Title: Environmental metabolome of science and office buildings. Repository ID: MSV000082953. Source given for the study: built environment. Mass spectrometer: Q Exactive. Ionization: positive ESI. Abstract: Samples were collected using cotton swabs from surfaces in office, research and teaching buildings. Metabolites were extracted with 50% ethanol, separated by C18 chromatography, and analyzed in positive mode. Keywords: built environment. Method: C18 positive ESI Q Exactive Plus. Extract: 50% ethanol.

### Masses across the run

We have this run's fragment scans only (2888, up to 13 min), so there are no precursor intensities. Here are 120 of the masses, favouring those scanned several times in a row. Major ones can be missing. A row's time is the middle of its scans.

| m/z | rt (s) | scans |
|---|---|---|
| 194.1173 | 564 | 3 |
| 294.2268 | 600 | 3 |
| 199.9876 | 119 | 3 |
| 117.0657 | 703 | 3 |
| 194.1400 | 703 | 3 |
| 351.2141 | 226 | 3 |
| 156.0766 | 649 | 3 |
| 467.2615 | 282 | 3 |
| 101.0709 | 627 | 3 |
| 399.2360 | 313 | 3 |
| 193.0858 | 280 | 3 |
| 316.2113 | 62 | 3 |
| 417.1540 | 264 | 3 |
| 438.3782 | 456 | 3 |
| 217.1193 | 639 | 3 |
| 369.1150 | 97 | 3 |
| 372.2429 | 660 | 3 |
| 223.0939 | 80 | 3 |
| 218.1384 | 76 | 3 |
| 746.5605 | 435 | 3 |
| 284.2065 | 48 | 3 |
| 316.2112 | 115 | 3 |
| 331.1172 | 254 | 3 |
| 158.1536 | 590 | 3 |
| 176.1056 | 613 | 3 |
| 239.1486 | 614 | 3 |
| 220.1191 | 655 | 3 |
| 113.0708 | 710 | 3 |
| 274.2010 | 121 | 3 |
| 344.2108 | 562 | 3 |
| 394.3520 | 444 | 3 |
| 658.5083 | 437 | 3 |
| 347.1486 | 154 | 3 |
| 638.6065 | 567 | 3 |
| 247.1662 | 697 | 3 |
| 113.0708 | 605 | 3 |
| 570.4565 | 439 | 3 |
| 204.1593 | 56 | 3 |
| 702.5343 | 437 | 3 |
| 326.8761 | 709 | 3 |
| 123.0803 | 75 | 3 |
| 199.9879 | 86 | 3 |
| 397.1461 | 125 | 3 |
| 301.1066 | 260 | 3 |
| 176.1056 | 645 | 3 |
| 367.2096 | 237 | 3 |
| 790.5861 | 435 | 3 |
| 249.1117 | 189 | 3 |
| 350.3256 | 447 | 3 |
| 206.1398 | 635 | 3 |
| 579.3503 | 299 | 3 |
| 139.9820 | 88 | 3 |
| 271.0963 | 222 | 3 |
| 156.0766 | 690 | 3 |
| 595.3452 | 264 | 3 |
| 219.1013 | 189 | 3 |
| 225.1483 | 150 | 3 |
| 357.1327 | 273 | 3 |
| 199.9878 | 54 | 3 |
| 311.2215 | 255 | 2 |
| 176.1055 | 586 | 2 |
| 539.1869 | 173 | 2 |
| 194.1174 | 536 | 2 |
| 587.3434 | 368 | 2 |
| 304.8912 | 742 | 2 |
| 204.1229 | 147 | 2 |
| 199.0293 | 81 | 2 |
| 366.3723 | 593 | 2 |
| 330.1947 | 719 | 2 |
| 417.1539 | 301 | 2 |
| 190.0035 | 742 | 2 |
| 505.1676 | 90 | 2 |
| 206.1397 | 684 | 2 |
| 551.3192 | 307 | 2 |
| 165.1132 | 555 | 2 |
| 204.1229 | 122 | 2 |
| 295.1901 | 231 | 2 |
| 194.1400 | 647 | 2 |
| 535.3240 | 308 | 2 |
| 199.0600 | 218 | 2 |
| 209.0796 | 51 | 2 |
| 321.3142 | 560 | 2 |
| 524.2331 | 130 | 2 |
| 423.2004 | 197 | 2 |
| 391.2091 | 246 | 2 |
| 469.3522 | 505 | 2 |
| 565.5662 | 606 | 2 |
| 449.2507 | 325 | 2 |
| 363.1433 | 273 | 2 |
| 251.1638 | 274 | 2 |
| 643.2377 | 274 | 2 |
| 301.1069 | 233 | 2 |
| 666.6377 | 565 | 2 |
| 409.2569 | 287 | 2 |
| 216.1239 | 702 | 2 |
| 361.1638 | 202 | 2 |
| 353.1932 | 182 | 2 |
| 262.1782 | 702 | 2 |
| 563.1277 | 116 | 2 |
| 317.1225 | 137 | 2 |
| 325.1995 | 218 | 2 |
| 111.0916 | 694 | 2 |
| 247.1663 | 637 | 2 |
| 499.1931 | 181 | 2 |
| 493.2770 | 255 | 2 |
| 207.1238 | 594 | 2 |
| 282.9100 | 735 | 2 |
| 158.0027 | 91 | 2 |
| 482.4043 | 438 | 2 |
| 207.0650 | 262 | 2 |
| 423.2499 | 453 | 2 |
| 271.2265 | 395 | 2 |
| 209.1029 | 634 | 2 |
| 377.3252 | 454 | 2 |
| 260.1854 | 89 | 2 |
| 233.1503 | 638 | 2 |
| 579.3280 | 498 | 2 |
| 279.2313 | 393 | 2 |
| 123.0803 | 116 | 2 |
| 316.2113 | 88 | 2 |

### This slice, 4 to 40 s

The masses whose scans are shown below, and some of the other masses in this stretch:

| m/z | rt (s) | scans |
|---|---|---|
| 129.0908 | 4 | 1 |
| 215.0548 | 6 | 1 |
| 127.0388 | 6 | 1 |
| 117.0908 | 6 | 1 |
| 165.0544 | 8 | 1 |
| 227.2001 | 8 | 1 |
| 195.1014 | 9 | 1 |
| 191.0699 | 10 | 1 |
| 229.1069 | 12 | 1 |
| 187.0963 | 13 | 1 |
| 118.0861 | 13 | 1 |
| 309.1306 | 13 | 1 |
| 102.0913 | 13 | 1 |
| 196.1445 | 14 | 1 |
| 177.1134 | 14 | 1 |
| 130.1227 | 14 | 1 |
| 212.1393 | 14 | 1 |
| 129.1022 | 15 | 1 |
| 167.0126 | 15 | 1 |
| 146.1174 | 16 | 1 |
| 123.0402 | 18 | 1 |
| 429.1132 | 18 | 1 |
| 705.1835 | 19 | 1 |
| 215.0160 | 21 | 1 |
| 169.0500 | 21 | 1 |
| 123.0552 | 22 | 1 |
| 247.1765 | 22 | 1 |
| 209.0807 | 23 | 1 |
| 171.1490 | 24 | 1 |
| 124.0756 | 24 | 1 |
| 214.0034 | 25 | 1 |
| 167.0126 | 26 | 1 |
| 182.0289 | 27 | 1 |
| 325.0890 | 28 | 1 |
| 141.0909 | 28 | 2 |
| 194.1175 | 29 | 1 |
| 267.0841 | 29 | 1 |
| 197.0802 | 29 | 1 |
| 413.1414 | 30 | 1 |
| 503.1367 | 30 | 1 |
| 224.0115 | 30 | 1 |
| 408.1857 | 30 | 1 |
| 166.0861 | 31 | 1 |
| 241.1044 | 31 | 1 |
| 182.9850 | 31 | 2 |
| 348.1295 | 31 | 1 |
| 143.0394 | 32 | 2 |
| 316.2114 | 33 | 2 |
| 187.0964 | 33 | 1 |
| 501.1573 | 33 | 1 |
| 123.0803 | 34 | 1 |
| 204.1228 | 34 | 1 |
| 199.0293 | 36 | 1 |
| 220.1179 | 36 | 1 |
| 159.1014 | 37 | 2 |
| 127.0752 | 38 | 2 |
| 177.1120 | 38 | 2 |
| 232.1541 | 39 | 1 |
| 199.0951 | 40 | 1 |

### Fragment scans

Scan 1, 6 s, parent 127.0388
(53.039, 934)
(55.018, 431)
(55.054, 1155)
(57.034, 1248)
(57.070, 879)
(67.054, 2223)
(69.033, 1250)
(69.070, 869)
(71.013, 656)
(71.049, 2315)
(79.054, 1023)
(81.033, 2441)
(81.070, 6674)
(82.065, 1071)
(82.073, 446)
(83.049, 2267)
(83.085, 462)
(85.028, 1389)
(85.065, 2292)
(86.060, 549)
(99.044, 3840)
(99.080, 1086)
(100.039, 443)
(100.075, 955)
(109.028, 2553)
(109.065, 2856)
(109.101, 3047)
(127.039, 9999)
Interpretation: Best ion formula, uncertain: C6H7O3+.
Peak assignments: 53.039 C4H5+ (loss of C2H2O3) | 55.018 C3H3O+ (loss of C3H4O2) | 55.054 C4H7+ (loss of C2O3) | 57.034 C3H5O+ (loss of C3H2O2) | 69.033 C4H5O+ (loss of C2H2O2) | 71.013 C3H3O2+ (loss of C3H4O) | 71.049 C4H7O+ (loss of C2O2) | 81.033 C5H5O+ (loss of CH2O2) | 83.049 C5H7O+ (loss of CO2) | 85.028 C4H5O2+ (loss of C2H2O) | 99.044 C5H7O2+ (loss of CO) | 109.028 C6H5O2+ (loss of H2O) | 127.039 precursor

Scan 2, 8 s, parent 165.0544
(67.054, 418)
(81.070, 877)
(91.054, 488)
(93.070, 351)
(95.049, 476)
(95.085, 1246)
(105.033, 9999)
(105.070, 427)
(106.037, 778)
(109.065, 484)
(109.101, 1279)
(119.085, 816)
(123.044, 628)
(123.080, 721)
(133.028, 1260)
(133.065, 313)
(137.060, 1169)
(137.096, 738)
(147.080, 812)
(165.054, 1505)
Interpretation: The ion is C9H9O3+.
Peak assignments: 67.054 C5H7+ (loss of C4H2O3) | 81.070 C6H9+ (loss of C3O3) | 91.054 C7H7+ (loss of C2H2O3) | 95.049 C6H7O+ (loss of C3H2O2) | 105.033 C7H5O+ (loss of C2H4O2) | 109.065 C7H9O+ (loss of C2O2) | 123.044 C7H7O2+ (loss of C2H2O) | 133.028 C8H5O2+ (loss of CH4O) | 137.060 C8H9O2+ (loss of CO) | 165.054 precursor

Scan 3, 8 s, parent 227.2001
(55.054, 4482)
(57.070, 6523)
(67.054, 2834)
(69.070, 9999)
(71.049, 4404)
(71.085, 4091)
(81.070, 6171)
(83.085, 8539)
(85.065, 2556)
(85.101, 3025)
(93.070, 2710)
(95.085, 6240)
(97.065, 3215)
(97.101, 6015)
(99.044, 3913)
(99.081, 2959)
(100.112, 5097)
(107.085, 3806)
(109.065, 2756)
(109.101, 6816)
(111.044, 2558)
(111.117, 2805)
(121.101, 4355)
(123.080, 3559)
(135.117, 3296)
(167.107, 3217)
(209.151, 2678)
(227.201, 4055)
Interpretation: Ion C14H27O2+, likely [M+H]+ of C14H26O2; structure open.
Peak assignments: 55.054 C4H7+ | 57.070 C4H9+ | 67.054 C5H7+ | 69.070 C5H9+ | 71.049 C4H7O+ | 71.085 C5H11+ | 81.070 C6H9+ | 83.085 C6H11+ | 85.065 C5H9O+ | 85.101 C6H13+ | 93.070 C7H9+ | 95.085 C7H11+ | 97.065 C6H9O+ | 97.101 C7H13+ | 99.044 C5H7O2+ | 99.081 C6H11O+ | 107.085 C8H11+ | 109.065 C7H9O+ | 109.101 C8H13+ | 111.117 C8H15+ | 121.101 C9H13+ | 123.080 C8H11O+ | 227.201 precursor

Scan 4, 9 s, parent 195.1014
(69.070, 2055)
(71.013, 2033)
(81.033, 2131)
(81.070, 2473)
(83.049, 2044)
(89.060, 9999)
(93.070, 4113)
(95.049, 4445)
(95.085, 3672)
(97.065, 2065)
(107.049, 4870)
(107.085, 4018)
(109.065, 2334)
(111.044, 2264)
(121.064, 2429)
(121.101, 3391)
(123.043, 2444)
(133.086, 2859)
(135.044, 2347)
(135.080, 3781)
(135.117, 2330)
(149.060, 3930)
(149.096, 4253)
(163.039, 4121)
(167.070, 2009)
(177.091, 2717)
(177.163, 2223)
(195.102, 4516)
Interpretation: The ion is C11H15O3+.
Peak assignments: 69.070 C5H9+ | 71.013 C3H3O2+ | 81.033 C5H5O+ | 81.070 C6H9+ | 83.049 C5H7O+ | 93.070 C7H9+ | 95.049 C6H7O+ | 95.085 C7H11+ | 97.065 C6H9O+ (loss of C5H6O2) | 107.049 C7H7O+ (loss of C4H8O2) | 107.085 C8H11+ (loss of C3H4O3) | 109.065 C7H9O+ (loss of C4H6O2) | 111.044 C6H7O2+ (loss of C5H8O) | 121.064 C8H9O+ (loss of C3H6O2) | 121.101 C9H13+ (loss of C2H2O3) | 123.043 C7H7O2+ (loss of C4H8O) | 135.044 C8H7O2+ (loss of C3H8O) | 135.080 C9H11O+ (loss of C2H4O2) | 149.060 C9H9O2+ (loss of C2H6O) | 149.096 C10H13O+ (loss of CH2O2) | 167.070 C9H11O3+ (loss of C2H4) | 177.091 C11H13O2+ (loss of H2O) | 195.102 precursor

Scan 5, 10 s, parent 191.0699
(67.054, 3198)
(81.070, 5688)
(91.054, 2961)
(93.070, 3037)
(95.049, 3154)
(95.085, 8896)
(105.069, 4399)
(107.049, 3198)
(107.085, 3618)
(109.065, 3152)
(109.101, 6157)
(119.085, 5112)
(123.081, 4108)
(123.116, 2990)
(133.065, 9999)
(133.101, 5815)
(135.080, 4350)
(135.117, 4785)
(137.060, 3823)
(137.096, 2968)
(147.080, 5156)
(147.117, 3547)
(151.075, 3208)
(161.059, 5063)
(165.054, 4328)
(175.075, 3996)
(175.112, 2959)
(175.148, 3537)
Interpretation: Best ion formula, uncertain: C11H11O3+. The call may need more than this one scan.
Peak assignments: 67.054 C5H7+ | 91.054 C7H7+ | 93.070 C7H9+ (loss of C4H2O3) | 95.049 C6H7O+ (loss of C5H4O2) | 105.069 C8H9+ (loss of C3H2O3) | 107.049 C7H7O+ (loss of C4H4O2) | 107.085 C8H11+ (loss of C3O3) | 109.065 C7H9O+ (loss of C4H2O2) | 119.085 C9H11+ (loss of C2O3) | 133.065 C9H9O+ (loss of C2H2O2) | 135.080 C9H11O+ (loss of C2O2) | 137.060 C8H9O2+ (loss of C3H2O) | 147.080 C10H11O+ (loss of CO2) | 161.059 C10H9O2+ (loss of CH2O) | 165.054 C9H9O3+ (loss of C2H2)

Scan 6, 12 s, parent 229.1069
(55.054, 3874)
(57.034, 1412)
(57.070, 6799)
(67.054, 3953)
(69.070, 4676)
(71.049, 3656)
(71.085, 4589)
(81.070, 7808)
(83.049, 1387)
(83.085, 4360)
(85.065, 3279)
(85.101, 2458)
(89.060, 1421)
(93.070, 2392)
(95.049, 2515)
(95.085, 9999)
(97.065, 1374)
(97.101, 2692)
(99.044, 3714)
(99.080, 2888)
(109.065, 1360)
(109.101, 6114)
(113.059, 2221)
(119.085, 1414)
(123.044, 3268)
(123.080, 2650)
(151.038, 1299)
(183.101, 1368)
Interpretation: Best ion formula, uncertain: C11H17O5+.
Peak assignments: 55.054 C4H7+ | 57.034 C3H5O+ | 57.070 C4H9+ | 67.054 C5H7+ | 69.070 C5H9+ | 71.049 C4H7O+ | 71.085 C5H11+ | 81.070 C6H9+ | 83.049 C5H7O+ | 83.085 C6H11+ | 85.065 C5H9O+ | 85.101 C6H13+ | 89.060 C4H9O2+ | 93.070 C7H9+ | 95.049 C6H7O+ | 95.085 C7H11+ | 97.065 C6H9O+ | 97.101 C7H13+ | 99.044 C5H7O2+ | 99.080 C6H11O+ | 109.065 C7H9O+ | 109.101 C8H13+ | 113.059 C6H9O2+ | 119.085 C9H11+ | 123.044 C7H7O2+ | 123.080 C8H11O+ | 151.038 C8H7O3+ | 183.101 C10H15O3+ (loss of CH2O2)

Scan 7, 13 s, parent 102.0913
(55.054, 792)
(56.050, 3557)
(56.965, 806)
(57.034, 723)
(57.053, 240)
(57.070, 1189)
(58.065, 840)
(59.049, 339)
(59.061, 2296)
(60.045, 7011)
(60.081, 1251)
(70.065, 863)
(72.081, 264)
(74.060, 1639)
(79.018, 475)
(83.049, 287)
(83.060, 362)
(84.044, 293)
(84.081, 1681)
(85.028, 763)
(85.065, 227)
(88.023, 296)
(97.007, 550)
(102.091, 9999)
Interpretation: The ion is C5H12NO+.
Peak assignments: 55.054 C4H7+ (loss of CH5NO) | 56.050 C3H6N+ (loss of C2H6O) | 57.034 C3H5O+ (loss of C2H7N) | 57.070 C4H9+ (loss of CH3NO) | 58.065 C3H8N+ (loss of C2H4O) | 59.049 C3H7O+ (loss of C2H5N) | 60.045 C2H6NO+ (loss of C3H6) | 60.081 C3H10N+ (loss of C2H2O) | 70.065 C4H8N+ (loss of CH4O) | 74.060 C3H8NO+ (loss of C2H4) | 84.081 C5H10N+ (loss of H2O) | 102.091 precursor

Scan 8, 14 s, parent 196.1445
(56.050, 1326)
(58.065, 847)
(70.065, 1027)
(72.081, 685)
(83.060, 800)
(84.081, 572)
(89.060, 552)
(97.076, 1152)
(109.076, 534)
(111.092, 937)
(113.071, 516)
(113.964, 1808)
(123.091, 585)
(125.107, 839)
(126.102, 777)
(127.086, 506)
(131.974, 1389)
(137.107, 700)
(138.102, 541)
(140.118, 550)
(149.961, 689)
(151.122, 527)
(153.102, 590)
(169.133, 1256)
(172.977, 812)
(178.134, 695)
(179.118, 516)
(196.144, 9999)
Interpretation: Best ion formula, uncertain: C10H18N3O+. The call may need more than this one scan.
Peak assignments: 56.050 C3H6N+ | 58.065 C3H8N+ | 70.065 C4H8N+ | 72.081 C4H10N+ | 83.060 C4H7N2+ | 84.081 C5H10N+ | 97.076 C5H9N2+ (loss of C5H9NO) | 109.076 C6H9N2+ (loss of C4H9NO) | 111.092 C6H11N2+ (loss of C4H7NO) | 113.071 C5H9N2O+ (loss of C5H9N) | 123.091 C7H11N2+ (loss of C3H7NO) | 125.107 C7H13N2+ (loss of C3H5NO) | 126.102 C6H12N3+ (loss of C4H6O) | 127.086 C6H11N2O+ (loss of C4H7N) | 137.107 C8H13N2+ (loss of C2H5NO) | 138.102 C7H12N3+ (loss of C3H6O) | 140.118 C7H14N3+ (loss of C3H4O) | 151.122 C9H15N2+ (loss of CH3NO) | 153.102 C8H13N2O+ (loss of C2H5N) | 169.133 C9H17N2O+ (loss of HCN) | 178.134 C10H16N3+ (loss of H2O) | 179.118 C10H15N2O+ (loss of NH3) | 196.144 precursor

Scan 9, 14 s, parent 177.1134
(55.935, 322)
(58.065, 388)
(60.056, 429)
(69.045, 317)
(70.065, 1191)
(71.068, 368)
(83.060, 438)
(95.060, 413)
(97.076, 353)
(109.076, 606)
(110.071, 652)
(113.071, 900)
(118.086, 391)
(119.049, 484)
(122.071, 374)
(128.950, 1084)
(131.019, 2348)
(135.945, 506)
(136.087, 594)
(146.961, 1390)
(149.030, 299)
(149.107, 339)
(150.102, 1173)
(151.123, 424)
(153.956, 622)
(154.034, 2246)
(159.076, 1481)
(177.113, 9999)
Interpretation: Best ion formula, uncertain: C9H13N4+. The call may need more than this one scan.

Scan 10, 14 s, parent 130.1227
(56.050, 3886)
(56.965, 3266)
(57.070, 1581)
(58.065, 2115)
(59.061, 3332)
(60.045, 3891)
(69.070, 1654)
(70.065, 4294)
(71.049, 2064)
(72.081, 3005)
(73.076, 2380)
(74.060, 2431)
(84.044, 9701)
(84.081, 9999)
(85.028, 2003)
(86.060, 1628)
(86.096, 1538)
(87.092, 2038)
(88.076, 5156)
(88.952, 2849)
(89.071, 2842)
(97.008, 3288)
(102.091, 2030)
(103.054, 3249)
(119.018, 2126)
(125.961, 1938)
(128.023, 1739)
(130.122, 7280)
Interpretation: Ion C7H16NO+, likely [M+H]+ of C7H15NO; structure open.
Candidates for C7H15NO [M+H]+, with the chance of each: OCCN1CCCCC1, p=0.33 | 5-methylhexan-2-one oxime, CC(CCC(C)C)=NO, p=0.04 | other, p=0.63
Peak assignments: 56.050 C3H6N+ (loss of C4H10O) | 57.070 C4H9+ (loss of C3H7NO) | 58.065 C3H8N+ (loss of C4H8O) | 60.045 C2H6NO+ (loss of C5H10) | 69.070 C5H9+ (loss of C2H7NO) | 70.065 C4H8N+ (loss of C3H8O) | 71.049 C4H7O+ (loss of C3H9N) | 72.081 C4H10N+ (loss of C3H6O) | 74.060 C3H8NO+ (loss of C4H8) | 84.081 C5H10N+ (loss of C2H6O) | 86.060 C4H8NO+ (loss of C3H8) | 86.096 C5H12N+ (loss of C2H4O) | 88.076 C4H10NO+ (loss of C3H6) | 102.091 C5H12NO+ (loss of C2H4) | 130.122 precursor

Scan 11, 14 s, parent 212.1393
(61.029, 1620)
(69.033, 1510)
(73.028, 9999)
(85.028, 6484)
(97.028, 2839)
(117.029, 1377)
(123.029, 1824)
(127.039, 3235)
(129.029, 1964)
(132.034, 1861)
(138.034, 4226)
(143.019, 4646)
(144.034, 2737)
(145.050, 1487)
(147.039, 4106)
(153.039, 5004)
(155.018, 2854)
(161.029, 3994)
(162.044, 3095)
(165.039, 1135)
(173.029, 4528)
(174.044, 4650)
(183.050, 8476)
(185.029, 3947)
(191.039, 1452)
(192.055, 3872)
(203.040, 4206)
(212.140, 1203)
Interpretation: Low-mass fragments fit 97.028 C5H5O2+, 85.028 C4H5O2+, 73.028 C3H5O2+, 69.033 C4H5O+, 61.029 C2H5O2+. No confident formula. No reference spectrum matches.

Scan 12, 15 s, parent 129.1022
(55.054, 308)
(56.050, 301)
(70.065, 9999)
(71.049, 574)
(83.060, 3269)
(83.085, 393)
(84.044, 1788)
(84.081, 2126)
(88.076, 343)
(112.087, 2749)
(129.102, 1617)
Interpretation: The ion is C6H13N2O+.
Peak assignments: 70.065 C4H8N+ (loss of C2H5NO) | 71.049 C4H7O+ (loss of C2H6N2) | 83.060 C4H7N2+ (loss of C2H6O) | 84.044 C4H6NO+ (loss of C2H7N) | 84.081 C5H10N+ (loss of CH3NO) | 129.102 precursor

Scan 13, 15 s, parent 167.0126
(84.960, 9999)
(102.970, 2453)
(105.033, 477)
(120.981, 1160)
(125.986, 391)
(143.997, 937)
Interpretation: Reads as inorganic or metal-containing ion.

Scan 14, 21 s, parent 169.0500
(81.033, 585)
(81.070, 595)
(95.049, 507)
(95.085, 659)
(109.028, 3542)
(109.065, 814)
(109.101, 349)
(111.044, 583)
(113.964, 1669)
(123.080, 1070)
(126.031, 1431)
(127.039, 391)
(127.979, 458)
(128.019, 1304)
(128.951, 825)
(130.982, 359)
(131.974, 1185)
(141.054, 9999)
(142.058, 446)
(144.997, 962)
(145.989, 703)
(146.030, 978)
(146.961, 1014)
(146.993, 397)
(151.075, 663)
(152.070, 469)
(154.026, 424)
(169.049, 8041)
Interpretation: Ion C8H9O4+, likely [M+H]+ of C8H8O4; structure open. A better scan would help confirm this.
Candidates for C8H8O4 [M+H]+, with the chance of each: (2-hydroxy-4-methoxyphenyl) formate, COc1ccc(OC=O)c(O)c1, p=0.04 | (4-methoxy-6-oxocyclohexa-1,3-dien-1-yl) formate, COC1=CC=C(OC=O)C(=O)C1, p=0.03 | 2,6-Dimethoxyquinone, COC1=CC(=O)C=C(OC)C1=O, p=0.03 | other, p=0.90
Peak assignments: 81.033 C5H5O+ (loss of C3H4O3) | 81.070 C6H9+ (loss of C2O4) | 95.049 C6H7O+ (loss of C2H2O3) | 109.028 C6H5O2+ (loss of C2H4O2) | 111.044 C6H7O2+ (loss of C2H2O2) | 126.031 C6H6O3+• | 141.054 C7H9O3+ (loss of CO) | 169.049 precursor

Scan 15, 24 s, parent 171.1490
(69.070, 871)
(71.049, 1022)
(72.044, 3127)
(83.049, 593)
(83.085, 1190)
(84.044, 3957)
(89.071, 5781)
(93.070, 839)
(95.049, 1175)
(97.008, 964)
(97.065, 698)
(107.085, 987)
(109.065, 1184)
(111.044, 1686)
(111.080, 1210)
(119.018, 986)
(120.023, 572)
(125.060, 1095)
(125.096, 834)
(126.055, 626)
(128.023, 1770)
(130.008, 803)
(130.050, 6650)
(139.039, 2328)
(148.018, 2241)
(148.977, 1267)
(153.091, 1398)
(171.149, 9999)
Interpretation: Best ion formula, uncertain: C9H19N2O+.

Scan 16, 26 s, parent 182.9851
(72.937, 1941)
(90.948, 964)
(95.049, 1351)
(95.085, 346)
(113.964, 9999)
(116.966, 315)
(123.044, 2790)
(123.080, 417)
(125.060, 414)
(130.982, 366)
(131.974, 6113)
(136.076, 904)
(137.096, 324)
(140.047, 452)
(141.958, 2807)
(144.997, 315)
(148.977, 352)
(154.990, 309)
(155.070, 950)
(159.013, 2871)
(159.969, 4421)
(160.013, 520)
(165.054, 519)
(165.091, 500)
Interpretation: Reads as iron adduct ion (FeC5H7N2O2+).

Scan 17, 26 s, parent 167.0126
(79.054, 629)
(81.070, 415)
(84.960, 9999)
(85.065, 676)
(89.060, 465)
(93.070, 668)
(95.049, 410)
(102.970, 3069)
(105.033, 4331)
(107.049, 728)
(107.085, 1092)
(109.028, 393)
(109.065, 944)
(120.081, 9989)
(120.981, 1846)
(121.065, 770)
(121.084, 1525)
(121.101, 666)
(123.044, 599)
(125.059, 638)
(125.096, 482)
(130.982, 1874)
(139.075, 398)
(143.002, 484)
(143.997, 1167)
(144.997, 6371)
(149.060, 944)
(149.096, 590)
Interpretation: Reads as inorganic or metal-containing ion. A better scan would help confirm this.

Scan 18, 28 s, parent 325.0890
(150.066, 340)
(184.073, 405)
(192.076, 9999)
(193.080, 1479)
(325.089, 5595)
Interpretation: Ion C13H18NaO8+, likely [M+Na]+ of C13H18O8; structure open. This ion alone may not settle the call.

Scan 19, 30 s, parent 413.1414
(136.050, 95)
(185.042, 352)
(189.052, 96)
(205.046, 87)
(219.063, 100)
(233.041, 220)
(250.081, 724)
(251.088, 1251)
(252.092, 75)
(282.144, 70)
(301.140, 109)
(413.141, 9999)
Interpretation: Ion C17H26NaO10+, likely [M+Na]+ of C17H26O10; structure open.
Peak assignments: 185.042 C6H10NaO5+ | 189.052 C9H10NaO3+ | 205.046 C9H10NaO4+ | 219.063 C10H12NaO4+ | 233.041 C10H10NaO5+ | 250.081 C11H15NaO5+• | 251.088 C11H16NaO5+ | 301.140 C16H22NaO4+ | 413.141 precursor

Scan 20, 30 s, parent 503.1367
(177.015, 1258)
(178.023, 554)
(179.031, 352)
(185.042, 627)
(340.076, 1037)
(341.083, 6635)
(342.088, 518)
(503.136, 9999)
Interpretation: Ion C19H28NaO14+, likely [M+Na]+ of C19H28O14; structure open.
Candidates for C19H28O14 [M+Na]+, with the chance of each: COc1cc(O)cc(OC2OC(CO)C(O)C(O)C2O)c1OC1OC(CO)C(O)C(O)C1O (in silico), p=0.11 | COc1c(OC2OC(CO)C(O)C(O)C2O)ccc(OC2OC(CO)C(O)C(O)C2O)c1O (in silico), p=0.04 | COc1cc(OC2OC(CO)C(O)C(O)C2O)cc(O)c1OC1OC(CO)C(O)C(O)C1O (in silico), p=0.04 | other, p=0.81
Peak assignments: 177.015 C7H6NaO4+ | 179.031 C7H8NaO4+ | 185.042 C6H10NaO5+ | 340.076 C13H17NaO9+• | 341.083 C13H18NaO9+ | 503.136 precursor

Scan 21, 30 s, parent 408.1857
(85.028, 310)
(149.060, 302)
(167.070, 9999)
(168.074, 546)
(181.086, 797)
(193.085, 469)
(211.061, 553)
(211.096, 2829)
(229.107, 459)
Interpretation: Appears at about the same time as scan 19, and the two masses fit one molecule, C17H26O10, as [M+Na]+ there and [M+NH4]+ here. Tentatively COc1cc(CC(O)CO)cc(OC)c1OC1OC(CO)C(O)C(O)C1O or a related isomer (C17H26O10, [M+NH4]+).
Peak assignments: 167.070 C9H11O3+ | 181.086 C10H13O3+ | 193.085 C11H13O3+ | 211.096 C11H15O4+ | 229.107 C11H17O5+

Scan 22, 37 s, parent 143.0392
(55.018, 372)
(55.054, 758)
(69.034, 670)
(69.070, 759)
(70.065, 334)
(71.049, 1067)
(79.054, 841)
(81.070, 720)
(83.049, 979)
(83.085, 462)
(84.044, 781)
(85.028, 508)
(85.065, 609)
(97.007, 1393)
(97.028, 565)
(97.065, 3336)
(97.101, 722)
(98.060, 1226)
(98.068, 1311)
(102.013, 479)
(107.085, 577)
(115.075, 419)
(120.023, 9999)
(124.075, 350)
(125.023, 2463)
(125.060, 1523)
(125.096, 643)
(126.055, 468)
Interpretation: Low-mass fragments fit 98.060 C5H8NO+, 97.065 C6H9O+, 84.044 C4H6NO+, 83.049 C5H7O+, 81.070 C6H9+, 79.054 C6H7+, 71.049 C4H7O+, 69.070 C5H9+, 69.034 C4H5O+, 55.054 C4H7+. No confident formula. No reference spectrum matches.

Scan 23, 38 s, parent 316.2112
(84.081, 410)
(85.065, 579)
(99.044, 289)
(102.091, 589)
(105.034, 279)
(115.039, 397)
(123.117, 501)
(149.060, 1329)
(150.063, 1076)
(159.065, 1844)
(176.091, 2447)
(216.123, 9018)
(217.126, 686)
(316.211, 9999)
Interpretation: [M+H]+ of C16H29NO5; best candidate, uncertain: COC(=O)CCC(=O)OCCN1C(C)(C)CC(O)CC1(C)C.
Candidates for C16H29NO5 [M+H]+, with the chance of each: COC(=O)CCC(=O)OCCN1C(C)(C)CC(O)CC1(C)C, p=0.64 | C=C(CC(=O)OC)OOCCN1C(C)(C)CC(O)CC1(C)C, p=0.06 | COC(=O)CCC(=O)OCCN1C(C)(C)CCC(O)C1(C)C, p=0.03 | other, p=0.27
Peak assignments: 84.081 C5H10N+ | 85.065 C5H9O+ | 102.091 C5H12NO+ | 115.039 C5H7O3+ | 123.117 C9H15+ | 149.060 C9H9O2+ | 159.065 C7H11O4+ | 176.091 C7H14NO4+ | 216.123 C10H18NO4+ | 316.211 precursor

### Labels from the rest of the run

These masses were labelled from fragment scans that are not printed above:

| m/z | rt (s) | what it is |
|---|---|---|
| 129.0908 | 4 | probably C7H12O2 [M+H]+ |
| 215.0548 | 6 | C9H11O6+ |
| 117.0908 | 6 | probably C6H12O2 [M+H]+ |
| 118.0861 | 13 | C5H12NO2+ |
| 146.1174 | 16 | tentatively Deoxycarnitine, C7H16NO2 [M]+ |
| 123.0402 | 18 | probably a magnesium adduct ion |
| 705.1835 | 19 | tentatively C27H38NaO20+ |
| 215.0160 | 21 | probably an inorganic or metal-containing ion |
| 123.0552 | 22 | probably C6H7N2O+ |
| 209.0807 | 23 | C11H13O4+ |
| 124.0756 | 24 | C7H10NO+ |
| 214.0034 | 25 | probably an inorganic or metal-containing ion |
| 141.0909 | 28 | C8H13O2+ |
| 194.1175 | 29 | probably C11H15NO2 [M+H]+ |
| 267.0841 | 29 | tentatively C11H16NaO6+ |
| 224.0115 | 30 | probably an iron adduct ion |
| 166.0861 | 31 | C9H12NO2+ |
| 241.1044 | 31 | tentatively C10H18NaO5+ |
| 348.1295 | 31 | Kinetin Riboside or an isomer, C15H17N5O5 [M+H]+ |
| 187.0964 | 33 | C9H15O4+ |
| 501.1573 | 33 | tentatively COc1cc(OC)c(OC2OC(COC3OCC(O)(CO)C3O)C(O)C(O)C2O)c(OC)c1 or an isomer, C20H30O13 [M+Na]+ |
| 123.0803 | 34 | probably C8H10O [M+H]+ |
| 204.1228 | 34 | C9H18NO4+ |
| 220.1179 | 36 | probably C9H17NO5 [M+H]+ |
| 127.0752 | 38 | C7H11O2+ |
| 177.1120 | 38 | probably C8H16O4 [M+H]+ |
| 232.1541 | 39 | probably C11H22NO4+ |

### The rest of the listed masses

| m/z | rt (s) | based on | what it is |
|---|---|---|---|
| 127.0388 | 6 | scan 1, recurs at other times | tentatively C6H7O3+ (perhaps background, or a peak's tail) |
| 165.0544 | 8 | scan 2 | C9H9O3+ |
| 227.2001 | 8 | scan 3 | probably C14H26O2 [M+H]+ |
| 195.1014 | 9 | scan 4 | C11H15O3+ |
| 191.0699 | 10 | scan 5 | tentatively C11H11O3+ |
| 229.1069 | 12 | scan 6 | tentatively C11H17O5+ |
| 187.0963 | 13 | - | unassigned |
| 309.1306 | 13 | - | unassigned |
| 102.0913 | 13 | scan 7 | C5H12NO+ |
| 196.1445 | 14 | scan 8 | tentatively C10H18N3O+ |
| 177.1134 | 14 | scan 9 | tentatively C9H13N4+ |
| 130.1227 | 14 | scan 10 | probably C7H15NO [M+H]+ |
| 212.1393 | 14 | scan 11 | unassigned |
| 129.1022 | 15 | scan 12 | C6H13N2O+ |
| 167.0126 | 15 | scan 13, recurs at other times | probably an inorganic or metal-containing ion (perhaps background, or a peak's tail) |
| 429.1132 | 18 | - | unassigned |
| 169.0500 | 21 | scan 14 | probably C8H8O4 [M+H]+ |
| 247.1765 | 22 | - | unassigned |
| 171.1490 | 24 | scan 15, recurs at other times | tentatively C9H19N2O+ (perhaps background, or a peak's tail) |
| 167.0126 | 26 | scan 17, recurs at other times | probably an inorganic or metal-containing ion (perhaps background, or a peak's tail) |
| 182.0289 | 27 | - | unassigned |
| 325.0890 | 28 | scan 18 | probably C13H18O8 [M+Na]+ |
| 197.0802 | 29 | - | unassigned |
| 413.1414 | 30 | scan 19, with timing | probably [M+Na]+ of the molecule that gives 408.1857 (tentatively COc1cc(CC(O)CO)cc(OC)c1OC1OC(CO)C(O)C(O)C1O or an isomer) |
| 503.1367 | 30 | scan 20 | probably C19H28O14 [M+Na]+ |
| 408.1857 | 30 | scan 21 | tentatively COc1cc(CC(O)CO)cc(OC)c1OC1OC(CO)C(O)C(O)C1O or an isomer, C17H26O10 [M+NH4]+ |
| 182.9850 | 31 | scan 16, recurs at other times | probably an iron adduct ion (perhaps background, or a peak's tail) |
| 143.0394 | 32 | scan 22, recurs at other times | unassigned (perhaps background, or a peak's tail) |
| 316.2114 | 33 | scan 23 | tentatively COC(=O)CCC(=O)OCCN1C(C)(C)CC(O)CC1(C)C, C16H29NO5 [M+H]+, usually a lab contaminant |
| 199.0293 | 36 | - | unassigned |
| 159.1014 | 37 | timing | probably [M+H-H2O]+ of the molecule that gives 177.1120 (C8H16O4) |
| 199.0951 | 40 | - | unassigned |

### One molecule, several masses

- At 30 s, 2 masses probably come from one molecule, tentatively COc1cc(CC(O)CO)cc(OC)c1OC1OC(CO)C(O)C(O)C1O or an isomer (C17H26O10): 408.1857 [M+NH4]+ and 413.1414 [M+Na]+.
- At 38 s, 2 masses probably come from one molecule, C8H16O4: 177.1120 [M+H]+ and 159.1014 [M+H-H2O]+.